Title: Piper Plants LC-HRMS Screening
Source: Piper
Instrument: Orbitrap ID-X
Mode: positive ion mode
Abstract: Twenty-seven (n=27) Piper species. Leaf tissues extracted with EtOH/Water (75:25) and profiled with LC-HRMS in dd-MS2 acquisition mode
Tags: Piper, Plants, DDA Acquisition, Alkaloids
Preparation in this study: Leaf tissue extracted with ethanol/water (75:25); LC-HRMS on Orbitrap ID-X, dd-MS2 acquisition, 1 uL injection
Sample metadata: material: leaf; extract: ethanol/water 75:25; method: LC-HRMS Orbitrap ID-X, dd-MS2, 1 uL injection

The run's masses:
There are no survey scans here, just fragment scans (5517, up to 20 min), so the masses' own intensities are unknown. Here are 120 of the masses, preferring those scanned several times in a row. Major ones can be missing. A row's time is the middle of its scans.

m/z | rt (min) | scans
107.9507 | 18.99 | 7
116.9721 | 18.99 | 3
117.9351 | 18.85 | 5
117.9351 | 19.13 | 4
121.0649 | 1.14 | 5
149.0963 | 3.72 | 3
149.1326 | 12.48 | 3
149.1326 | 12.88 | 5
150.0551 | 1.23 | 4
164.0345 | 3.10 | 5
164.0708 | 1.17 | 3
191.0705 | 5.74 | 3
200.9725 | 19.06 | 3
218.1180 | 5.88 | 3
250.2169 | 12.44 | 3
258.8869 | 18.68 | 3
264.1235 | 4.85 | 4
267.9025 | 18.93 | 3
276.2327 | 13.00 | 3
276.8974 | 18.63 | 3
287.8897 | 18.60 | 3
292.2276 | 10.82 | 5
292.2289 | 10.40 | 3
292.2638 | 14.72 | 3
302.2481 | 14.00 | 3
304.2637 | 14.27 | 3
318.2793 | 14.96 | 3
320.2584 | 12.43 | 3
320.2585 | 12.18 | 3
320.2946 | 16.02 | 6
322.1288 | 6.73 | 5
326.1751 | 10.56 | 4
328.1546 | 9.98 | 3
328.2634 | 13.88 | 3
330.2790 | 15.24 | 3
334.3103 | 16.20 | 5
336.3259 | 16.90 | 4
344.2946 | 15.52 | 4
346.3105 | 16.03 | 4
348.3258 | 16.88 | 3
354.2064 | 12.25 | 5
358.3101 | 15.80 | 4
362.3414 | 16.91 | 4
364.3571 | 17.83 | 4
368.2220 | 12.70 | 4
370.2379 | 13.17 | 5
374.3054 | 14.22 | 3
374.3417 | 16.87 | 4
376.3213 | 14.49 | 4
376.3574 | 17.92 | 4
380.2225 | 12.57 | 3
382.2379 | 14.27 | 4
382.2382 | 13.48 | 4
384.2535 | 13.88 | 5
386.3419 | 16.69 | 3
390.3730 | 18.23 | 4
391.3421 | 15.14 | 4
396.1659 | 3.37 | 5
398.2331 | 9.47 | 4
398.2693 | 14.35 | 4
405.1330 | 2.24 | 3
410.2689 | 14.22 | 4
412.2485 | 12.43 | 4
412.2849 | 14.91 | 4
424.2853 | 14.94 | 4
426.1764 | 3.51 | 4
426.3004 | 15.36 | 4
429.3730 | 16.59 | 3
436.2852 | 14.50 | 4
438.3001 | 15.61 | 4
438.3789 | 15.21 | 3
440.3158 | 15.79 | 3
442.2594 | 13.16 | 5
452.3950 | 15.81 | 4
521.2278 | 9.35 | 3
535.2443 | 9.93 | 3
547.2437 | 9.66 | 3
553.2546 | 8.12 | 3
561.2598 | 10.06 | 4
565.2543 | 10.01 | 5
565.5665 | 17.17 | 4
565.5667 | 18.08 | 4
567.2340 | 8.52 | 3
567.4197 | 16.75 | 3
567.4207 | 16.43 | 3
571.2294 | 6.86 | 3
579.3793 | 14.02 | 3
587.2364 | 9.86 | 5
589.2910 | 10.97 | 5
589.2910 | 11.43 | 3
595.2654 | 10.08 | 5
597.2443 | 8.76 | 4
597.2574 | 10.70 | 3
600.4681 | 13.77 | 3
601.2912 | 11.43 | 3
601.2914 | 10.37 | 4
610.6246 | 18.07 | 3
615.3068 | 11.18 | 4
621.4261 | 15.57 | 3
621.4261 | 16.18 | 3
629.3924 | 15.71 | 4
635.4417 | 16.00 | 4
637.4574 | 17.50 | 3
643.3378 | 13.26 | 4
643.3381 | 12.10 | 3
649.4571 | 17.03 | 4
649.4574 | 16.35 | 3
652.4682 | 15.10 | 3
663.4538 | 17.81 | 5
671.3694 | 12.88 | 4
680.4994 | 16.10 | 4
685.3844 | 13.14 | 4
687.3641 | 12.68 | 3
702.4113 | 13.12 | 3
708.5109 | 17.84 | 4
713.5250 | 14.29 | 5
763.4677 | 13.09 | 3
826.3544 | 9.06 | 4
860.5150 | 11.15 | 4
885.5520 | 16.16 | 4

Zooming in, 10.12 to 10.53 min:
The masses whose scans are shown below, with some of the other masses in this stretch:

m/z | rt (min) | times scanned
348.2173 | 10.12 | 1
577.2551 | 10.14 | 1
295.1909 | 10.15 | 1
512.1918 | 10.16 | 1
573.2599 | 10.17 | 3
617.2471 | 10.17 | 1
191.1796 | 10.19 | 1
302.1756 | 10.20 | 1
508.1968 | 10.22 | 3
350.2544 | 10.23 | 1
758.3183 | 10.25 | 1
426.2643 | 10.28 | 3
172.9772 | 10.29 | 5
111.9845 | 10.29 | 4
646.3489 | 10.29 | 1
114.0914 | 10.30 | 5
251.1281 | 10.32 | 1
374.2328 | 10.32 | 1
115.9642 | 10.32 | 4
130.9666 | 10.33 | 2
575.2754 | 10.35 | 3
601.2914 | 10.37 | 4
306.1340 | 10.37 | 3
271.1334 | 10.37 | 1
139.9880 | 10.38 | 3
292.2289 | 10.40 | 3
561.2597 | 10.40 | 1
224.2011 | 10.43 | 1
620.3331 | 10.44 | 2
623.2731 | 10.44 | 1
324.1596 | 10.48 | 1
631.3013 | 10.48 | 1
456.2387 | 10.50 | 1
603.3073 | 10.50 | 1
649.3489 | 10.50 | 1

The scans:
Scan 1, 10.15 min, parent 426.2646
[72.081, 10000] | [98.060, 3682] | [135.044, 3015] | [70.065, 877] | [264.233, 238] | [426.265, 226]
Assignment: C26H36NO4+; most likely C26H35NO4 as [M+H]+. No structure assigned. Estimated probability 0.92. Class: Benzodioxoles.
Peak formulas, by exact mass: m/z 70.065 C4H8N+; m/z 72.081 C4H10N+; m/z 98.060 C5H8NO+; m/z 135.044 C8H7O2+; m/z 426.265 C26H36NO4+ (precursor)

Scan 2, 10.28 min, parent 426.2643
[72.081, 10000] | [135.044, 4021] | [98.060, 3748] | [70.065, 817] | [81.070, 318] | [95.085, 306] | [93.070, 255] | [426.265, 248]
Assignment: C26H36NO4+; most likely C26H35NO4 as [M+H]+. No structure assigned. Estimated probability 0.91. Class: Benzodioxoles.
Peak formulas, by exact mass: m/z 70.065 C4H8N+; m/z 72.081 C4H10N+; m/z 98.060 C5H8NO+; m/z 135.044 C8H7O2+; m/z 426.265 C26H36NO4+ (precursor)

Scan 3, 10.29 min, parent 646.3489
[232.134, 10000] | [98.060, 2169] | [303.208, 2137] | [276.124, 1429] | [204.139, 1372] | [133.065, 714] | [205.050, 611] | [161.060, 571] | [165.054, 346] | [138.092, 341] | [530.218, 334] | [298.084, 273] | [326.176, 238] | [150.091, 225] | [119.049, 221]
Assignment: Small ions: 98.060 C5H8NO+. Tentative formulas, best first: C37H48N3O7+ 0.11. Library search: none.

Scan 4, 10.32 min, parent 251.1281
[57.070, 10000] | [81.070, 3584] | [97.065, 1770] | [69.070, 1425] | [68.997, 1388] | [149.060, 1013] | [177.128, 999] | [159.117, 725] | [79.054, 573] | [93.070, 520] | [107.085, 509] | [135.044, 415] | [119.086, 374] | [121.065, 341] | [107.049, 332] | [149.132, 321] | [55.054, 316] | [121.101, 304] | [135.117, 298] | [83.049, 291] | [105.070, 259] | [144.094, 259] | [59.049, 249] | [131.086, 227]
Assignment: C14H19O4+; most likely C14H18O4 as [M+H]+. No structure assigned. Estimated probability 0.99.
Possible structures for C14H18O4 [M+H]+ (probability): 3,6-ditert-butylfuro[3,2-b]furan-2,5-dione, CC(C)(C)C1=C2OC(=O)C(C(C)(C)C)=C2OC1=O, p=0.10; 1,4-ditert-butylfuro[3,4-c]furan-3,6-dione, CC(C)(C)C1=C2C(=O)OC(C(C)(C)C)=C2C(=O)O1, p=0.07; C=CC1(C)COC(=O)C12OC(C(C)CC)=CC2=O, p=0.06; not listed, p=0.77
Peak formulas, by exact mass: m/z 57.070 C4H9+; m/z 68.997 C3HO2+; m/z 69.070 C5H9+; m/z 79.054 C6H7+; m/z 81.070 C6H9+; m/z 93.070 C7H9+; m/z 97.065 C6H9O+; m/z 107.085 C8H11+; m/z 135.044 C8H7O2+; m/z 149.060 C9H9O2+; m/z 159.117 C12H15+ (C2H4O4 lost); m/z 177.128 C12H17O+ (C2H2O3 lost)

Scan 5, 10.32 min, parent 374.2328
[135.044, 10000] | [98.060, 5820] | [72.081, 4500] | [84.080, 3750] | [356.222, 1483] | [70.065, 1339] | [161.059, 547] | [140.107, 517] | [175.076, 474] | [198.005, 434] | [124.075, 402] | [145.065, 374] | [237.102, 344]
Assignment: C22H32NO4+; most likely C22H31NO4 as [M+H]+. No structure assigned. Estimated probability 0.99. Class: Benzodioxoles.
Possible structures for C22H31NO4 [M+H]+ (probability): O=C(CC(O)CCCCCCC=Cc1ccc2c(c1)OCO2)N1CCCC1 (in silico), p=0.16; not listed, p=0.84
Peak formulas, by exact mass: m/z 70.065 C4H8N+; m/z 72.081 C4H10N+; m/z 84.080 C5H10N+; m/z 98.060 C5H8NO+; m/z 124.075 C7H10NO+; m/z 135.044 C8H7O2+; m/z 140.107 C8H14NO+; m/z 161.059 C10H9O2+; m/z 175.076 C11H11O2+; m/z 356.222 C22H30NO3+ (H2O lost)

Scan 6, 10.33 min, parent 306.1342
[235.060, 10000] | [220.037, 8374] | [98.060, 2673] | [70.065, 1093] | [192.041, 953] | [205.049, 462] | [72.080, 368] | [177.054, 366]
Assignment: The ion is C16H20NO5+. Estimated probability 1.00.
Peak formulas, by exact mass: m/z 70.065 C4H8N+; m/z 98.060 C5H8NO+; m/z 205.049 C11H9O4+; m/z 220.037 C11H8O5+•; m/z 235.060 C12H11O5+ (C4H9N lost)

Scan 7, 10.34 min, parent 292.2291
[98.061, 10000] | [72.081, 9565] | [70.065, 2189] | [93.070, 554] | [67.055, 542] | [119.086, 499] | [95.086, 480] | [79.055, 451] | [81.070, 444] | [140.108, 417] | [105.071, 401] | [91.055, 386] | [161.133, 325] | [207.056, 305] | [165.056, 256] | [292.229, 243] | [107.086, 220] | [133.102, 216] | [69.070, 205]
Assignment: C18H30NO2+; most likely C18H29NO2 as [M+H]+. No structure assigned. Estimated probability 0.93.
Peak formulas, by exact mass: m/z 67.055 C5H7+; m/z 70.065 C4H8N+; m/z 72.081 C4H10N+; m/z 79.055 C6H7+; m/z 81.070 C6H9+; m/z 93.070 C7H9+; m/z 95.086 C7H11+; m/z 98.061 C5H8NO+; m/z 105.071 C8H9+; m/z 119.086 C9H11+; m/z 292.229 C18H30NO2+ (precursor)

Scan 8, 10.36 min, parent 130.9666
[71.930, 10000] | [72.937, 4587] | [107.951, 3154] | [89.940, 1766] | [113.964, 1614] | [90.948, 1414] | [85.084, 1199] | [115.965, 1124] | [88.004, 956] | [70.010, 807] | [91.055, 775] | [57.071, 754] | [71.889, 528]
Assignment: Likely inorganic or metal-containing ion. Estimated probability 0.80.

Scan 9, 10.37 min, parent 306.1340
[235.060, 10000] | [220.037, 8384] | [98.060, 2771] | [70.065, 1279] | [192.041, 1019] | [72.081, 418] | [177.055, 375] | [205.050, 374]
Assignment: [M+H]+ of C16H19NO5; a weak lead is COc1c(C=CC(=O)N2CCCC2)cc2c(c1OC)OCO2 or something close to it. Estimated probability 0.51.
Possible structures for C16H19NO5 [M+H]+ (probability): COc1c(C=CC(=O)N2CCCC2)cc2c(c1OC)OCO2, p=0.29; COc1cc(C=CC(=O)N2CCCC2)c(OC)c2c1OCO2, p=0.29; not listed, p=0.42
Peak formulas, by exact mass: m/z 70.065 C4H8N+; m/z 72.081 C4H10N+; m/z 98.060 C5H8NO+; m/z 192.041 C10H8O4+•; m/z 220.037 C11H8O5+•; m/z 235.060 C12H11O5+ (C4H9N lost)

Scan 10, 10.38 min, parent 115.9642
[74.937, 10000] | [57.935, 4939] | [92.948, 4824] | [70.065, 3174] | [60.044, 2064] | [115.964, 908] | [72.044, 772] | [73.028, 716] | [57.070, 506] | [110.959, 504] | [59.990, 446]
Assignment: Probably not a sample metabolite as such: nickel adduct ion, NiC2H4NO+. Estimated probability 0.86.

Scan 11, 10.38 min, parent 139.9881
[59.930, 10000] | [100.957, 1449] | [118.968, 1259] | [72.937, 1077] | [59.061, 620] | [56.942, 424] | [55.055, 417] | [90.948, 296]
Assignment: Likely inorganic or metal-containing ion. Estimated probability 0.80.

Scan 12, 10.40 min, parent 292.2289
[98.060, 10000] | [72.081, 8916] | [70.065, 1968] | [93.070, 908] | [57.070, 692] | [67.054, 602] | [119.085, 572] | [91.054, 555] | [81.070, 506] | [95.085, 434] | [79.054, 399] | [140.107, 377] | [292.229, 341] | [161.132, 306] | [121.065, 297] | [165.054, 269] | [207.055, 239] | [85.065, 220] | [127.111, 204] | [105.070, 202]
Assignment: C18H30NO2+; most likely C18H29NO2 as [M+H]+. No structure assigned. Estimated probability 0.94.
Peak formulas, by exact mass: m/z 57.070 C4H9+; m/z 67.054 C5H7+; m/z 70.065 C4H8N+; m/z 72.081 C4H10N+; m/z 81.070 C6H9+; m/z 91.054 C7H7+; m/z 93.070 C7H9+; m/z 95.085 C7H11+; m/z 98.060 C5H8NO+; m/z 119.085 C9H11+; m/z 292.229 C18H30NO2+ (precursor)

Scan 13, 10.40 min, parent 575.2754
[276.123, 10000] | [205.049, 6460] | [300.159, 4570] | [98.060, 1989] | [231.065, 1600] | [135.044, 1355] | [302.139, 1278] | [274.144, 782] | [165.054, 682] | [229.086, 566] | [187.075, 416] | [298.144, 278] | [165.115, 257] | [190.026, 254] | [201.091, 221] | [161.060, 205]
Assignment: Ion formula probably C33H39N2O7+. Estimated probability 0.51.
Peak formulas, by exact mass: m/z 98.060 C5H8NO+; m/z 135.044 C8H7O2+; m/z 165.054 C9H9O3+; m/z 187.075 C12H11O2+; m/z 205.049 C11H9O4+; m/z 229.086 C14H13O3+; m/z 231.065 C13H11O4+; m/z 274.144 C16H20NO3+; m/z 276.123 C15H18NO4+; m/z 300.159 C18H22NO3+; m/z 302.139 C17H20NO4+

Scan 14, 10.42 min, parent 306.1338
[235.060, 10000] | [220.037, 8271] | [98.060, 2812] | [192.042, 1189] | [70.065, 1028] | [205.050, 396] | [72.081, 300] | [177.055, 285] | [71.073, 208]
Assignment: [M+H]+ of C16H19NO5; a weak lead is COc1c(C=CC(=O)N2CCCC2)cc2c(c1OC)OCO2 or something close to it. Estimated probability 0.51.
Possible structures for C16H19NO5 [M+H]+ (probability): COc1c(C=CC(=O)N2CCCC2)cc2c(c1OC)OCO2, p=0.29; COc1cc(C=CC(=O)N2CCCC2)c(OC)c2c1OCO2, p=0.29; not listed, p=0.42
Peak formulas, by exact mass: m/z 70.065 C4H8N+; m/z 98.060 C5H8NO+; m/z 192.042 C10H8O4+•; m/z 220.037 C11H8O5+•; m/z 235.060 C12H11O5+ (C4H9N lost)

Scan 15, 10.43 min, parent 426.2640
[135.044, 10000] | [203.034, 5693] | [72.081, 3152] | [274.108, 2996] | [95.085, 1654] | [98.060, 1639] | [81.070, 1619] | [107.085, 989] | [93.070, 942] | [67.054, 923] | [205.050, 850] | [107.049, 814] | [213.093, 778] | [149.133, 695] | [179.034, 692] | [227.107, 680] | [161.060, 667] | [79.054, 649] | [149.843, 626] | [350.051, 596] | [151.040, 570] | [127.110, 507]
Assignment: Ion formula probably C26H36NO4+. Estimated probability 0.79.
Peak formulas, by exact mass: m/z 67.054 C5H7+; m/z 72.081 C4H10N+; m/z 79.054 C6H7+; m/z 81.070 C6H9+; m/z 93.070 C7H9+; m/z 95.085 C7H11+; m/z 98.060 C5H8NO+; m/z 107.049 C7H7O+; m/z 107.085 C8H11+; m/z 135.044 C8H7O2+; m/z 149.133 C11H17+; m/z 161.060 C10H9O2+; m/z 179.034 C9H7O4+; m/z 203.034 C11H7O4+; m/z 205.050 C11H9O4+; m/z 227.107 C15H15O2+; m/z 274.108 C15H16NO4+

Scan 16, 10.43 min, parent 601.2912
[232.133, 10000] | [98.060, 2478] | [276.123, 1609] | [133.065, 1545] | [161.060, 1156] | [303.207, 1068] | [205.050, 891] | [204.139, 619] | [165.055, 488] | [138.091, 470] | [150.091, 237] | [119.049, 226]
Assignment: Small ions: 98.060 C5H8NO+. Tentative formulas, best first: C35H41N2O7+ 0.18. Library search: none.

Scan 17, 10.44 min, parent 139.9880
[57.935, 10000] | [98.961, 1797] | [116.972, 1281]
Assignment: Likely inorganic or metal-containing ion. Estimated probability 0.80.

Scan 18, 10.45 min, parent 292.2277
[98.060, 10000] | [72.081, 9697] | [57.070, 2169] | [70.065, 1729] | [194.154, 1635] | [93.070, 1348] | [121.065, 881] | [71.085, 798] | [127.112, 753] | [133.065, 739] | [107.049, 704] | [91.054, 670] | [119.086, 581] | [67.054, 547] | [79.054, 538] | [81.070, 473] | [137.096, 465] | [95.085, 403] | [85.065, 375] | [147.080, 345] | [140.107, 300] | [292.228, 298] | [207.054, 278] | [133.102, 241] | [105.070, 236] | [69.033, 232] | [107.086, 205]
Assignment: The ion is C18H30NO2+. Estimated probability 1.00.
Peak formulas, by exact mass: m/z 57.070 C4H9+; m/z 67.054 C5H7+; m/z 70.065 C4H8N+; m/z 71.085 C5H11+; m/z 72.081 C4H10N+; m/z 79.054 C6H7+; m/z 81.070 C6H9+; m/z 91.054 C7H7+; m/z 93.070 C7H9+; m/z 95.085 C7H11+; m/z 98.060 C5H8NO+; m/z 107.049 C7H7O+; m/z 119.086 C9H11+; m/z 121.065 C8H9O+; m/z 127.112 C8H15O+; m/z 133.065 C9H9O+; m/z 137.096 C9H13O+; m/z 194.154 C12H20NO+ (C6H10O lost); m/z 292.228 C18H30NO2+ (precursor)

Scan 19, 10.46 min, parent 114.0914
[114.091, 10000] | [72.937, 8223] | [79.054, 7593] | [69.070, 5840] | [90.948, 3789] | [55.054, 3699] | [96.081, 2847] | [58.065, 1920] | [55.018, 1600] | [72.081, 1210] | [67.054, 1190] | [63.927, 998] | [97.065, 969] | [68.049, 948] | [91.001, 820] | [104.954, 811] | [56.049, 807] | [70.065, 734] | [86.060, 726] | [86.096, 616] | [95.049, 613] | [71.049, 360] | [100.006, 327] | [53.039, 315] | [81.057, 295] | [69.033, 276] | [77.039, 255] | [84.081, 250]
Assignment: C6H12NO+; most likely C6H11NO as [M+H]+. No structure assigned. Estimated probability 0.79.
Possible structures (probability): Caprolactam, OC1=NCCCCC1 as [M+H]+, p=0.12; Aminocaproic acid, NCCCCCC(=O)O as [M+H-H2O]+, p=0.04; Leucine, CC(C)CC(N)C(=O)O as [M+H-H2O]+, p=0.04; 3-iminohexan-2-one, CCCC(=N)C(C)=O as [M+H]+, p=0.03; not listed, p=0.77
Peak formulas, by exact mass: m/z 55.018 C3H3O+ (C3H9N lost); m/z 55.054 C4H7+ (C2H5NO lost); m/z 56.049 C3H6N+ (C3H6O lost); m/z 58.065 C3H8N+ (C3H4O lost); m/z 67.054 C5H7+ (CH5NO lost); m/z 68.049 C4H6N+ (C2H6O lost); m/z 69.070 C5H9+ (CH3NO lost); m/z 70.065 C4H8N+ (C2H4O lost); m/z 71.049 C4H7O+ (C2H5N lost); m/z 72.081 C4H10N+ (C2H2O lost); m/z 79.054 C6H7+ (H2O + NH3 lost); m/z 86.060 C4H8NO+ (C2H4 lost); m/z 86.096 C5H12N+ (CO lost); m/z 96.081 C6H10N+ (H2O lost); m/z 97.065 C6H9O+ (NH3 lost); m/z 114.091 C6H12NO+ (precursor)

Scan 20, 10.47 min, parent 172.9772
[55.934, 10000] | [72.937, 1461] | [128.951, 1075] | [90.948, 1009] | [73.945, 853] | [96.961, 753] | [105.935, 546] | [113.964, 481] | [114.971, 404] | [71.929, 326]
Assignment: Likely inorganic or metal-containing ion. Estimated probability 0.80.

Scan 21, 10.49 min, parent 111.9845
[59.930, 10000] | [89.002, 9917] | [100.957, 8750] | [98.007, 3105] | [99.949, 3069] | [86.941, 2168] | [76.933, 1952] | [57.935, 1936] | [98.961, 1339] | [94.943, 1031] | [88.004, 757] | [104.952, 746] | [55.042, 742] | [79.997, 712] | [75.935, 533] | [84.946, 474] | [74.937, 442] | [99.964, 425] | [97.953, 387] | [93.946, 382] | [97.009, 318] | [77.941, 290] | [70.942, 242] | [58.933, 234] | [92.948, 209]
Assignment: Likely inorganic or metal-containing ion. Estimated probability 0.80.

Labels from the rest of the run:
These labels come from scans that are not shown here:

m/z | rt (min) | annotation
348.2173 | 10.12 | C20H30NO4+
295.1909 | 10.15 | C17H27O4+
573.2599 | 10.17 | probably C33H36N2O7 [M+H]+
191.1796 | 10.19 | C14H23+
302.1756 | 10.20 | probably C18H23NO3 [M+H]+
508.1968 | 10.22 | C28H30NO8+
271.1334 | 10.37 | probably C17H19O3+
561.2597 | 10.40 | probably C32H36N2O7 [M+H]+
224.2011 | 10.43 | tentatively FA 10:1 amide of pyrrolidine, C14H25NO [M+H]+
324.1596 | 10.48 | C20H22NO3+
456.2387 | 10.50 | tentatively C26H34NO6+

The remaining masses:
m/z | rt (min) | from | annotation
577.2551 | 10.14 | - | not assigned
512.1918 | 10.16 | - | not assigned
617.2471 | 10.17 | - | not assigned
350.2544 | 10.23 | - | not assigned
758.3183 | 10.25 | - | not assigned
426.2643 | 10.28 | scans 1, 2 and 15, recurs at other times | probably C26H35NO4 [M+H]+ (perhaps background, or a peak's tail)
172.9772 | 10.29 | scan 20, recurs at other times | probably an inorganic or metal-containing ion (perhaps background, or a peak's tail)
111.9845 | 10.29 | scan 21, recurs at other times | probably an inorganic or metal-containing ion (perhaps background, or a peak's tail)
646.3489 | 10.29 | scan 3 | not assigned
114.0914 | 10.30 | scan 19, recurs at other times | probably C6H11NO [M+H]+ (perhaps background, or a peak's tail)
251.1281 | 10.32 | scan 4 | probably C14H18O4 [M+H]+
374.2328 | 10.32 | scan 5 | probably C22H31NO4 [M+H]+
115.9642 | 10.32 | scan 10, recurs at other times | probably a nickel adduct ion (perhaps background, or a peak's tail)
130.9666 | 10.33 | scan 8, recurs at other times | probably an inorganic or metal-containing ion (perhaps background, or a peak's tail)
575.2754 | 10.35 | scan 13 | tentatively C33H39N2O7+
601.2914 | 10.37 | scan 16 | not assigned
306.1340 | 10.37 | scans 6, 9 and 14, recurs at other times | tentatively COc1c(C=CC(=O)N2CCCC2)cc2c(c1OC)OCO2 or an isomer, C16H19NO5 [M+H]+ (perhaps background, or a peak's tail)
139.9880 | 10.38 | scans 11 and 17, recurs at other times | probably an inorganic or metal-containing ion (perhaps background, or a peak's tail)
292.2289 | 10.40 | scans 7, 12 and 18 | probably C18H29NO2 [M+H]+
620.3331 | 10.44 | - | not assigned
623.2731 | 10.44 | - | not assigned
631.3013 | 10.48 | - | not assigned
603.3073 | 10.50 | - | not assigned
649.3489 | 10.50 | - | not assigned